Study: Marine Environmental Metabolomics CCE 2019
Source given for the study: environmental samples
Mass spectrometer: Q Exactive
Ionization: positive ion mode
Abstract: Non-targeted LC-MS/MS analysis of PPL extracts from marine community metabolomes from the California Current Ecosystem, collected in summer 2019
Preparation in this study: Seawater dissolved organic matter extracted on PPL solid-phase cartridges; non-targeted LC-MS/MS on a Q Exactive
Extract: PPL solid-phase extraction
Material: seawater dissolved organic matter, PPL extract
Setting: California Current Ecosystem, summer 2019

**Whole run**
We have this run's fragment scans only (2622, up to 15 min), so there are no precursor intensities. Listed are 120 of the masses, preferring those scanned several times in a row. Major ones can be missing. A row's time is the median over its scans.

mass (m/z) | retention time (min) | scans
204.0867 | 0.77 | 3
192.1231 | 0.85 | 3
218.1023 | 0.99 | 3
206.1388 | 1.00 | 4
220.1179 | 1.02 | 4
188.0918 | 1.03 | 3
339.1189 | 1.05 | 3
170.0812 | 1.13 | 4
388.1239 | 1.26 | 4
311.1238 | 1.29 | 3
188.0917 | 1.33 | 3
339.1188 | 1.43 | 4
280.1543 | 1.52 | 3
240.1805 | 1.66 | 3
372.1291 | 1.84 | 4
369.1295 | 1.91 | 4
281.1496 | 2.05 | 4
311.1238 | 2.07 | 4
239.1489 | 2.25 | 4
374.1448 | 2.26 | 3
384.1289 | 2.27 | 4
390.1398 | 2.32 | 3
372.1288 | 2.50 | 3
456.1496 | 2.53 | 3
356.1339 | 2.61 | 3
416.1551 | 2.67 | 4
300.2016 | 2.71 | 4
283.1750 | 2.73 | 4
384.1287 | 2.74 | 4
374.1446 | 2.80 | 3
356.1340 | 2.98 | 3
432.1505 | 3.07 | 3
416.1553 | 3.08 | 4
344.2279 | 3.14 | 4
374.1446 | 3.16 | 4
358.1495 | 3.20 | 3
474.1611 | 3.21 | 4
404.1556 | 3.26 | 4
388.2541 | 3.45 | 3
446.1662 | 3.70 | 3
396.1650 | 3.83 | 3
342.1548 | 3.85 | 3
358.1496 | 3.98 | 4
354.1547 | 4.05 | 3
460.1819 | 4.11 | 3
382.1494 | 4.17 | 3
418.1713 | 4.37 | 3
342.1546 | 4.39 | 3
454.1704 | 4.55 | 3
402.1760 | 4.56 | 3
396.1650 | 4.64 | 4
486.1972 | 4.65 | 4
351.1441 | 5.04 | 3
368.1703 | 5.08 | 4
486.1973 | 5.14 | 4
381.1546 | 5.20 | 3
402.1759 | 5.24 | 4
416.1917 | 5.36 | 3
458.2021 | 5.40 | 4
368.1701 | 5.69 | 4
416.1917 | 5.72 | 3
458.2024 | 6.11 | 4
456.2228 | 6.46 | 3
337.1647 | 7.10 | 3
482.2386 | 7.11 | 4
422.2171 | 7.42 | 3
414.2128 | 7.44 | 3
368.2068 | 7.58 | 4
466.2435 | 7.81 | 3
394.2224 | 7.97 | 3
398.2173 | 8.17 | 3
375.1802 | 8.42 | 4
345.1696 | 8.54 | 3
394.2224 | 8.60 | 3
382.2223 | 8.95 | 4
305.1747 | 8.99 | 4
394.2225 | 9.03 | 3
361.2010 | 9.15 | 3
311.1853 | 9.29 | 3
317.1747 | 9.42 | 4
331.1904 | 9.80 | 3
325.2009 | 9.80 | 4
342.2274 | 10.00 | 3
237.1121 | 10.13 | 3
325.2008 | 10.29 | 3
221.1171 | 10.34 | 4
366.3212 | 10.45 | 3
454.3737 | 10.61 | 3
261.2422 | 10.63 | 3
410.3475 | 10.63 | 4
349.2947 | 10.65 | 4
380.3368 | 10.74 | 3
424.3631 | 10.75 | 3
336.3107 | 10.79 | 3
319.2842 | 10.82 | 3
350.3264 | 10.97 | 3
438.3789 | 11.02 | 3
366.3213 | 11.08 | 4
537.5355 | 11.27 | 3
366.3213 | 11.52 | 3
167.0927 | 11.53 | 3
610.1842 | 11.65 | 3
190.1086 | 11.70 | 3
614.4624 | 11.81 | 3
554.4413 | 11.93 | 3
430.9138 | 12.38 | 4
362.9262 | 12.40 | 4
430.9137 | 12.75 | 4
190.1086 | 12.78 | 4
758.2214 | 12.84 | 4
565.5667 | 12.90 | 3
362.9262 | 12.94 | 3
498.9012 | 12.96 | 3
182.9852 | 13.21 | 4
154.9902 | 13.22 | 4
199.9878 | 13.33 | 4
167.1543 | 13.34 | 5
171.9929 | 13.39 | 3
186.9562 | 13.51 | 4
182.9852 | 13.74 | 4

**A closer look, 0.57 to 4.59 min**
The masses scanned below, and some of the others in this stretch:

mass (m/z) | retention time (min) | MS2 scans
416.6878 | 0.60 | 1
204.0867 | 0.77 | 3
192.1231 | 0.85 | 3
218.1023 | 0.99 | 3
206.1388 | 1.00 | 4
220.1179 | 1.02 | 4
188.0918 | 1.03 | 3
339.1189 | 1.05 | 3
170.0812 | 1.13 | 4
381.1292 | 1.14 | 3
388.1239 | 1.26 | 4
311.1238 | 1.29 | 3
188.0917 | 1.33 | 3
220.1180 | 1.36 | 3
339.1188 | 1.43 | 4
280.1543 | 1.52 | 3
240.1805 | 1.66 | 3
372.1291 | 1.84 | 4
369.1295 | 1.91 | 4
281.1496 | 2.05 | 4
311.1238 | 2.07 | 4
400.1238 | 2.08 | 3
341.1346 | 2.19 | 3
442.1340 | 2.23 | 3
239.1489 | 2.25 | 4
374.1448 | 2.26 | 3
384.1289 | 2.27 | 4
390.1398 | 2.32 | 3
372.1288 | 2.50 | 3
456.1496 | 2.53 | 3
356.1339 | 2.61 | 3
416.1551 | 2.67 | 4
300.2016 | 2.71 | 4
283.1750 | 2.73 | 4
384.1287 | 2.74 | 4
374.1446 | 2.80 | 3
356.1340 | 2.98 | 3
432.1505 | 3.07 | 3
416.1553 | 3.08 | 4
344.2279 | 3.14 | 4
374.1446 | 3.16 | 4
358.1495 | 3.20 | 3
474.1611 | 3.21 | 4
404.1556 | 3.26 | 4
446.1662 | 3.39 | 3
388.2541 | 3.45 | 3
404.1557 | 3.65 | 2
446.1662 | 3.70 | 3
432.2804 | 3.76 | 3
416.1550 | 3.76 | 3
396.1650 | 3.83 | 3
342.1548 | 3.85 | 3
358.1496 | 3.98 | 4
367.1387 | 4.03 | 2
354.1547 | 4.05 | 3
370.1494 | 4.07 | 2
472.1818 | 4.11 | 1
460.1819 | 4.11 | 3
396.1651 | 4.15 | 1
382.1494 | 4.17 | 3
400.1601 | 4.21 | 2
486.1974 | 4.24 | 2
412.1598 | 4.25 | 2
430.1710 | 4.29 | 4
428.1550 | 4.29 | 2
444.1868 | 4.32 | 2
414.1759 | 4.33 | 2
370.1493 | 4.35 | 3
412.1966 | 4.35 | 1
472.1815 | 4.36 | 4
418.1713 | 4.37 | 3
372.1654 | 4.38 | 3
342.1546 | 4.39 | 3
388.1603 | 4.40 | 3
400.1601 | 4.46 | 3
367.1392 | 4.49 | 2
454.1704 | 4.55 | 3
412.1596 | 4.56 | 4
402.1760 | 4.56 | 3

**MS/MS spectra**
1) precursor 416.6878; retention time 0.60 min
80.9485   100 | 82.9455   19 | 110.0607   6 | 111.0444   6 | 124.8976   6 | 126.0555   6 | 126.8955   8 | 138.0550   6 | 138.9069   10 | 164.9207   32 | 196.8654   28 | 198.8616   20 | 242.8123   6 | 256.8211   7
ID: Reads as inorganic or metal-containing ion. Estimated probability 0.80.

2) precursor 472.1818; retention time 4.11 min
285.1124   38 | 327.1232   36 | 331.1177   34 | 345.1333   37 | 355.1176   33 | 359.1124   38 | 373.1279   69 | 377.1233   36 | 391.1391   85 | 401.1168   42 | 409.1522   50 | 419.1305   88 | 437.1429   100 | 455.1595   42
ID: C21H30NO11+; most likely C21H26O11 as [M+NH4]+. No structure assigned.

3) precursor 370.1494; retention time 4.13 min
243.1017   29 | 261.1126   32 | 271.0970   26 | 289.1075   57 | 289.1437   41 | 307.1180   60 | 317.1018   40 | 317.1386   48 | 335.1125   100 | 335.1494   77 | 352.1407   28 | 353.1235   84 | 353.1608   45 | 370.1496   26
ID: Composition C17H24NO8+; not identified further. Estimated probability 0.99.
Peak formulas, by exact mass: 243.1017: C15H15O3+; 261.1126: C15H17O4+; 271.0970: C16H15O4+; 289.1075: C16H17O5+; 307.1180: C16H19O6+ loss of CH5NO2; 352.1407: C17H22NO7+ loss of H2O; 353.1235: C17H21O8+ loss of NH3; 370.1496: C17H24NO8+ precursor

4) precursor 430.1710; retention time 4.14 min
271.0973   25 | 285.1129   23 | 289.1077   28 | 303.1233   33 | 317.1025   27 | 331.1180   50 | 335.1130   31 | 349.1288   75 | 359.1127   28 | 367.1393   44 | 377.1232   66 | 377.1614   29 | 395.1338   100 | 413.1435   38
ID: C19H28NO10+; most likely C19H24O10 as [M+NH4]+. No structure assigned. Estimated probability 0.97.
Peak formulas, by exact mass: 271.0973: C16H15O4+; 285.1129: C17H17O4+; 289.1077: C16H17O5+; 303.1233: C17H19O5+; 317.1025: C17H17O6+; 331.1180: C18H19O6+; 335.1130: C17H19O7+; 349.1288: C18H21O7+; 367.1393: C18H23O8+ loss of CH5NO2

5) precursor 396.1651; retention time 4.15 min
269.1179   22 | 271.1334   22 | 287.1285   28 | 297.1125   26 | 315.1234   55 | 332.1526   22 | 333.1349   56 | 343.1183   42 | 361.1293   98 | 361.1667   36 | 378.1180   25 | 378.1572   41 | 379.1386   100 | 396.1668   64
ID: Composition C19H26NO8+; not identified further. Estimated probability 0.99.
Peak formulas, by exact mass: 269.1179: C17H17O3+; 271.1334: C17H19O3+; 287.1285: C17H19O4+; 297.1125: C18H17O4+; 315.1234: C18H19O5+; 333.1349: C18H21O6+ loss of CH5NO2; 343.1183: C19H19O6+ loss of 2 H2O + NH3; 361.1293: C19H21O7+ loss of H2O + NH3; 378.1572: C19H24NO7+ loss of H2O; 396.1668: C19H26NO8+ precursor

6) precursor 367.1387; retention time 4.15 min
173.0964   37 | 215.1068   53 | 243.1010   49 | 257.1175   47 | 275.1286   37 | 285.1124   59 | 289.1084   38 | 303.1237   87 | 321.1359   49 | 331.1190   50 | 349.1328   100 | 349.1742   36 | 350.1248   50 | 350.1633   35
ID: Mass differences fit 2 H2O to 331.1190, CH2O2 + H2O to 303.1237. No formula scored well. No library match.

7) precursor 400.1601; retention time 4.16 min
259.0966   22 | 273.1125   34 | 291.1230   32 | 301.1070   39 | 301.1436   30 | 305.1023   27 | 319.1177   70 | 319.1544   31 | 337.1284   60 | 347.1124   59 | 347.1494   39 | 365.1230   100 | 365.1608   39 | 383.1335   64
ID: C18H26NO9+; most likely C18H22O9 as [M+NH4]+. No structure assigned.

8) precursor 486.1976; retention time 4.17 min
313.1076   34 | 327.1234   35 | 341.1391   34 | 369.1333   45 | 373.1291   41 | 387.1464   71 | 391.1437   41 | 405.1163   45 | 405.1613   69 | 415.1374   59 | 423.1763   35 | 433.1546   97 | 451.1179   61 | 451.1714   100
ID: Composition C22H32NO11+; not identified further.

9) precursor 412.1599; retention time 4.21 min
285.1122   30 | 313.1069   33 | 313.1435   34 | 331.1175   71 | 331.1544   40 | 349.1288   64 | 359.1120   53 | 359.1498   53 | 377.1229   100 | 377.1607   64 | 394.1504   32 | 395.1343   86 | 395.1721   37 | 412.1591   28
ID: Composition C19H26NO9+; not identified further.

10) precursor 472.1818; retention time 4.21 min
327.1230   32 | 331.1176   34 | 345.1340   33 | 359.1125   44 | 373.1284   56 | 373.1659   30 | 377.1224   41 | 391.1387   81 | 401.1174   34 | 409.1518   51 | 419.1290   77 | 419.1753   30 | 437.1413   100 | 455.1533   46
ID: Composition C21H30NO11+; not identified further.

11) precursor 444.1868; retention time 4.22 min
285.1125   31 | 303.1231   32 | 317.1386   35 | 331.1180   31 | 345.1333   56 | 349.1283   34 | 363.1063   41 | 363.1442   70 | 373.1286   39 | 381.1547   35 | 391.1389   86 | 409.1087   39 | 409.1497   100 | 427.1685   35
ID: C20H30NO10+; most likely C20H26O10 as [M+NH4]+. No structure assigned.

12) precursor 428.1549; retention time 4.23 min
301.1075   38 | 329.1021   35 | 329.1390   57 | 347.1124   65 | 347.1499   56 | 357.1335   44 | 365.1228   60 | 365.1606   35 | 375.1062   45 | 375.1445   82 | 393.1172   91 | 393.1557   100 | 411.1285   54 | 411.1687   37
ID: C19H26NO10+; most likely C19H22O10 as [M+NH4]+. No structure assigned.

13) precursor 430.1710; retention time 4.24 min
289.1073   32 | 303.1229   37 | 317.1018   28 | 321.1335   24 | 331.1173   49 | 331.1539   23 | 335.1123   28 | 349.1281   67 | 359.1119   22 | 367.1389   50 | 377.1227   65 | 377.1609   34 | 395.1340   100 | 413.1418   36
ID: C19H28NO10+; most likely C19H24O10 as [M+NH4]+. No structure assigned.

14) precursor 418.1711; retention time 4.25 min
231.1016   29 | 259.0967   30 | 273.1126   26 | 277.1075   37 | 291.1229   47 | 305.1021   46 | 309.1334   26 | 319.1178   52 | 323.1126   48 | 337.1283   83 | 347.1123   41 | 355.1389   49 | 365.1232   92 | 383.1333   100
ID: C18H28NO10+; most likely C18H24O10 as [M+NH4]+. No structure assigned.

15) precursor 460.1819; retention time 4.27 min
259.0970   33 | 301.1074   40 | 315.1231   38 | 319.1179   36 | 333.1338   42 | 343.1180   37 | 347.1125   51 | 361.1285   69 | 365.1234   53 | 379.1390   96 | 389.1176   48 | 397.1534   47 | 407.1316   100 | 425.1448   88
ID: Composition C20H30NO11+; not identified further. Estimated probability 0.99.
Peak formulas, by exact mass: 301.1074: C17H17O5+; 315.1231: C18H19O5+; 319.1179: C17H19O6+; 333.1338: C18H21O6+; 343.1180: C19H19O6+; 361.1285: C19H21O7+; 365.1234: C18H21O8+; 379.1390: C19H23O8+; 425.1448: C20H25O10+ loss of H2O + NH3

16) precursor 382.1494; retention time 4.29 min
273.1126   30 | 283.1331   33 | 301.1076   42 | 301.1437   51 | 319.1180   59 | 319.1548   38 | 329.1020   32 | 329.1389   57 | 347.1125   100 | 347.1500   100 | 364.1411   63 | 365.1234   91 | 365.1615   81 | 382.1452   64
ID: Mass differences fit NH3 to 365.1234, H2O to 364.1411, H2O + NH3 to 347.1125. No formula scored well. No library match.

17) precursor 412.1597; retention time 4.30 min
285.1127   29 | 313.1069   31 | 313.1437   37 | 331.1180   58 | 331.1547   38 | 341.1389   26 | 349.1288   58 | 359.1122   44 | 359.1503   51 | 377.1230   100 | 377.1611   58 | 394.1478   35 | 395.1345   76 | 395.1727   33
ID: C19H26NO9+; most likely C19H22O9 as [M+NH4]+. No structure assigned. Estimated probability 0.92.
Peak formulas, by exact mass: 285.1127: C17H17O4+; 331.1180: C18H19O6+; 349.1288: C18H21O7+ loss of CH5NO2; 395.1345: C19H23O9+ loss of NH3

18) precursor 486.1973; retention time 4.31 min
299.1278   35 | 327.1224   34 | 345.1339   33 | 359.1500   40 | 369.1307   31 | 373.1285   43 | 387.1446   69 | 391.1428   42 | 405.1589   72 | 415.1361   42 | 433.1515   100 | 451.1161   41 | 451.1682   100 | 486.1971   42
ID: C22H32NO11+; most likely C22H28O11 as [M+NH4]+. No structure assigned.

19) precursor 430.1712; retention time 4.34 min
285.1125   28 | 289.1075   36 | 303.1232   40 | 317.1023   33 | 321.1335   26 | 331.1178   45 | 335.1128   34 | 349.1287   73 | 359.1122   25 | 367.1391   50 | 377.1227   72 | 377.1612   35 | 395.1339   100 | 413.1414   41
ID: C19H28NO10+; most likely C19H24O10 as [M+NH4]+. No structure assigned. Estimated probability 0.96.
Peak formulas, by exact mass: 285.1125: C17H17O4+; 289.1075: C16H17O5+; 303.1232: C17H19O5+; 317.1023: C17H17O6+; 321.1335: C17H21O6+; 331.1178: C18H19O6+; 335.1128: C17H19O7+; 349.1287: C18H21O7+; 367.1391: C18H23O8+ loss of CH5NO2

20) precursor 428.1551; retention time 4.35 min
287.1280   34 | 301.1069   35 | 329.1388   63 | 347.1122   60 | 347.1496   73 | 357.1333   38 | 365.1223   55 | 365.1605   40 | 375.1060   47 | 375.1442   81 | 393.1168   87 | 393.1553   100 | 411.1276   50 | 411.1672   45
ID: C19H26NO10+; most likely C19H22O10 as [M+NH4]+. No structure assigned.

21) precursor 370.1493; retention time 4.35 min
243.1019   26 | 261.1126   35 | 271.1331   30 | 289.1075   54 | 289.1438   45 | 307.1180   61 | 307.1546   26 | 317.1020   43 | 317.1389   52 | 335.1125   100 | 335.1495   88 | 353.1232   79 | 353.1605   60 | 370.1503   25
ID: Composition C17H24NO8+; not identified further.

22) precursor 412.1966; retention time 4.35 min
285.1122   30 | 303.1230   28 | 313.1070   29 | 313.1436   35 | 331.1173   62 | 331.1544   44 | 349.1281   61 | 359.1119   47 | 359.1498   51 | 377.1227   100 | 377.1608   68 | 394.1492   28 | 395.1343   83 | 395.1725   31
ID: C20H30NO8+; most likely C20H26O8 as [M+NH4]+. No structure assigned.

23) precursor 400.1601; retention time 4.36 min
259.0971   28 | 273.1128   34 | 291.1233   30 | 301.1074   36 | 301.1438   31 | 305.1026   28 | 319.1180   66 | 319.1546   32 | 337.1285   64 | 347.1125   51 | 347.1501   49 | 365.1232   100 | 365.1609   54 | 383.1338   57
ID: C18H26NO9+; most likely C18H22O9 as [M+NH4]+. No structure assigned. Estimated probability 0.99.
Peak formulas, by exact mass: 259.0971: C15H15O4+; 273.1128: C16H17O4+; 291.1233: C16H19O5+; 301.1074: C17H17O5+; 305.1026: C16H17O6+; 319.1180: C17H19O6+; 337.1285: C17H21O7+ loss of CH5NO2

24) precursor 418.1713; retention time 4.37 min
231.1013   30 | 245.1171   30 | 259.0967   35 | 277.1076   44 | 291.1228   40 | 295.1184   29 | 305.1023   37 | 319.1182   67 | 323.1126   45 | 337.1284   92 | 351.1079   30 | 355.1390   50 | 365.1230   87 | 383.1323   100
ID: C18H28NO10+; most likely C18H24O10 as [M+NH4]+. No structure assigned.

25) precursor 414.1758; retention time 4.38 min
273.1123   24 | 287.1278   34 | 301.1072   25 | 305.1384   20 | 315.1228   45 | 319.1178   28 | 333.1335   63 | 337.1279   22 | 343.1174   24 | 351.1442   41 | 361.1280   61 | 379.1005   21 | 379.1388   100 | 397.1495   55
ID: C19H28NO9+; most likely C19H24O9 as [M+NH4]+. No structure assigned.

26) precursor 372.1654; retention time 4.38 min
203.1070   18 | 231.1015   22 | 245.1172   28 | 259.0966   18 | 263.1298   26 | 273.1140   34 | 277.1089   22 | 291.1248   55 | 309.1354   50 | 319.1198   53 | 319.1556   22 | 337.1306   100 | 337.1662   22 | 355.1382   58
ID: C17H26NO8+; most likely C17H22O8 as [M+NH4]+. No structure assigned. Estimated probability 0.97.
Peak formulas, by exact mass: 203.1070: C13H15O2+; 231.1015: C14H15O3+; 245.1172: C15H17O3+; 259.0966: C15H15O4+; 263.1298: C15H19O4+; 273.1140: C16H17O4+; 277.1089: C15H17O5+; 291.1248: C16H19O5+; 309.1354: C16H21O6+ loss of CH5NO2; 319.1198: C17H19O6+ loss of 2 H2O + NH3

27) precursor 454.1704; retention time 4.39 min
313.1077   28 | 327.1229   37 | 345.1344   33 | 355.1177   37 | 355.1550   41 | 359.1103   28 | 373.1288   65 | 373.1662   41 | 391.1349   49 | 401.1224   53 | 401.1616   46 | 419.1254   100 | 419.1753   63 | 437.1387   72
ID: Ion formula probably C21H28NO10+. Another ion of the same compound would help confirm this.

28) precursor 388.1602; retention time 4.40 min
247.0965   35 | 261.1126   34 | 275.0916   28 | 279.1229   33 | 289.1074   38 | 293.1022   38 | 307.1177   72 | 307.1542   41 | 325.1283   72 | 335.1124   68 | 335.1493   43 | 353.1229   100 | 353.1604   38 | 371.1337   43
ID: C17H26NO9+; most likely C17H22O9 as [M+NH4]+. No structure assigned.

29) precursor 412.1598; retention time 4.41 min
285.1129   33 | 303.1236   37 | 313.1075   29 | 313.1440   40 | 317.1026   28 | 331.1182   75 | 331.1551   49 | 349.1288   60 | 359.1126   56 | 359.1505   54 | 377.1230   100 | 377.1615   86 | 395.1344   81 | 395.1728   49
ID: C19H26NO9+; most likely C19H22O9 as [M+NH4]+. No structure assigned. Estimated probability 0.91.
Peak formulas, by exact mass: 285.1129: C17H17O4+; 303.1236: C17H19O5+; 313.1075: C18H17O5+; 317.1026: C17H17O6+; 331.1182: C18H19O6+; 349.1288: C18H21O7+ loss of CH5NO2; 395.1344: C19H23O9+ loss of NH3

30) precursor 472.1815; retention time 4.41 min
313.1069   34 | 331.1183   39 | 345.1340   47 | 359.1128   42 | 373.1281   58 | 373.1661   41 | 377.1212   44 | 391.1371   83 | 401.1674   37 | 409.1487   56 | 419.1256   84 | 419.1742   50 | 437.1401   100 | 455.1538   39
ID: Composition C21H30NO11+; not identified further. This scan alone may not settle the call.

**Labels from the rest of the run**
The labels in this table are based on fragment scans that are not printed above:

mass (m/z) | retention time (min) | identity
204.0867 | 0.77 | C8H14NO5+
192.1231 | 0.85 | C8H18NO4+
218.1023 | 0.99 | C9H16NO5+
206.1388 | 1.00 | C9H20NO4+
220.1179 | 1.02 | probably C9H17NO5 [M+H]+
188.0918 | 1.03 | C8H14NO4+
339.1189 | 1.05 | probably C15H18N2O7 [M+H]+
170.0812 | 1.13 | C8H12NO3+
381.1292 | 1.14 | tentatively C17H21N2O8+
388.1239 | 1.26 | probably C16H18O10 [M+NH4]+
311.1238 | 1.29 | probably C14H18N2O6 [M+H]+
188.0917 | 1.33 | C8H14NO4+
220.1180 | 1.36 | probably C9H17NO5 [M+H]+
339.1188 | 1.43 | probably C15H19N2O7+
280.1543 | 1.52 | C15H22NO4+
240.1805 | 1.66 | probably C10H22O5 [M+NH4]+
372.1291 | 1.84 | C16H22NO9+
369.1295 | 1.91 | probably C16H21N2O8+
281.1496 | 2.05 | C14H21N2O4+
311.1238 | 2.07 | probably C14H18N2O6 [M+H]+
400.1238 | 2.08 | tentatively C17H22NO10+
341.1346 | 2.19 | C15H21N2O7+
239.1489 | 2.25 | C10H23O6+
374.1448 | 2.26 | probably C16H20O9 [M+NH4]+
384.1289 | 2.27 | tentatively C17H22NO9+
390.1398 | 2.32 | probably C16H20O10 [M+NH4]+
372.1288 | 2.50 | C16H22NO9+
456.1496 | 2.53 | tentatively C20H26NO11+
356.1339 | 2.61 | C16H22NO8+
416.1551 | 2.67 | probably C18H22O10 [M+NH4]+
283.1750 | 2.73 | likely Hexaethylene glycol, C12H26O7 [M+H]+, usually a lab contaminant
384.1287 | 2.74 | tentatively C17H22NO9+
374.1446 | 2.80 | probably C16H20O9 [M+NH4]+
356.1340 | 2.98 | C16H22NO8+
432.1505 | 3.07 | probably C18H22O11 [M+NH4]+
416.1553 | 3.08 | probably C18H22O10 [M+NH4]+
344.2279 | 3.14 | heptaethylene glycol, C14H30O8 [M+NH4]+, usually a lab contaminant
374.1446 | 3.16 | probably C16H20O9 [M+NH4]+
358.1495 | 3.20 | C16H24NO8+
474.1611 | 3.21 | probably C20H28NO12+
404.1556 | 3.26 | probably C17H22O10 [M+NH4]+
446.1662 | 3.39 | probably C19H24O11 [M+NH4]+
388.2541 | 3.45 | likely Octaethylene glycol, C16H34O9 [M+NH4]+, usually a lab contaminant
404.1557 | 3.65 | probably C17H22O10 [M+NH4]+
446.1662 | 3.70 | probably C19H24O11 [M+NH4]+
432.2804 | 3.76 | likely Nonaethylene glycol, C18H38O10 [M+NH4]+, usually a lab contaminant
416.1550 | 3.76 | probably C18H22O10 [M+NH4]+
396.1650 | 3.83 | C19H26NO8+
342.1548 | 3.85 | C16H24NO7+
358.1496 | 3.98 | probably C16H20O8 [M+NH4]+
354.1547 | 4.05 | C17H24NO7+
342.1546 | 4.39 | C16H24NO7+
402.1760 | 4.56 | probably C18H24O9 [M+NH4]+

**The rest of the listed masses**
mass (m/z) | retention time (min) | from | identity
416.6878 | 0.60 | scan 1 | probably an inorganic or metal-containing ion
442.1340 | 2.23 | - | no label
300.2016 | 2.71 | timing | probably [M+NH4]+ of the molecule that gives 283.1750 (likely Hexaethylene glycol), usually a lab contaminant
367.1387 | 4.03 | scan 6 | no label
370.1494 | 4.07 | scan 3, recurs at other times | C17H24NO8+ (perhaps background, or a peak's tail)
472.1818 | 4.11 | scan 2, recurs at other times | probably C21H26O11 [M+NH4]+ (perhaps background, or a peak's tail)
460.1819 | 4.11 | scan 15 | C20H30NO11+
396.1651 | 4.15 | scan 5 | C19H26NO8+
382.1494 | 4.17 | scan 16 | no label
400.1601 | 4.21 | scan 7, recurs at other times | probably C18H22O9 [M+NH4]+ (perhaps background, or a peak's tail)
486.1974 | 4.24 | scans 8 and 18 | probably C22H28O11 [M+NH4]+
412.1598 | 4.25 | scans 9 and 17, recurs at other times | probably C19H22O9 [M+NH4]+ (perhaps background, or a peak's tail)
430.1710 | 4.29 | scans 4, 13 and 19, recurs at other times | probably C19H24O10 [M+NH4]+ (perhaps background, or a peak's tail)
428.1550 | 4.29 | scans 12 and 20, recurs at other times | probably C19H22O10 [M+NH4]+ (perhaps background, or a peak's tail)
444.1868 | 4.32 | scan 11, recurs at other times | probably C20H26O10 [M+NH4]+ (perhaps background, or a peak's tail)
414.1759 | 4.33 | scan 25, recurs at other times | probably C19H24O9 [M+NH4]+ (perhaps background, or a peak's tail)
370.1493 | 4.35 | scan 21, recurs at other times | probably C17H24NO8+ (perhaps background, or a peak's tail)
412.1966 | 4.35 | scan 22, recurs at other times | probably C20H26O8 [M+NH4]+ (perhaps background, or a peak's tail)
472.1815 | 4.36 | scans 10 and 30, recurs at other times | probably C21H30NO11+ (perhaps background, or a peak's tail)
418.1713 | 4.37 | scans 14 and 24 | probably C18H24O10 [M+NH4]+
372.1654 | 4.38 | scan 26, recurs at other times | probably C17H22O8 [M+NH4]+ (perhaps background, or a peak's tail)
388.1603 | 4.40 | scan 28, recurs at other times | probably C17H22O9 [M+NH4]+ (perhaps background, or a peak's tail)
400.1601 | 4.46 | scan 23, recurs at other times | probably C18H22O9 [M+NH4]+ (perhaps background, or a peak's tail)
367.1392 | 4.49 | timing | probably [M+H-H2O]+ of the molecule that gives 402.1760 (C18H24O9)
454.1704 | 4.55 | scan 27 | tentatively C21H28NO10+
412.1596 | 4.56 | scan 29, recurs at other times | probably C19H22O9 [M+NH4]+ (perhaps background, or a peak's tail)

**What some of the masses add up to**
- At 2.73 min, 2 masses probably come from one molecule, likely Hexaethylene glycol (C12H26O7), usually a lab contaminant: 283.1750 [M+H]+ and 300.2016 [M+NH4]+.
- At 4.56 min, 2 masses probably come from one molecule, C18H24O9: 402.1760 [M+NH4]+ and 367.1392 [M+H-H2O]+.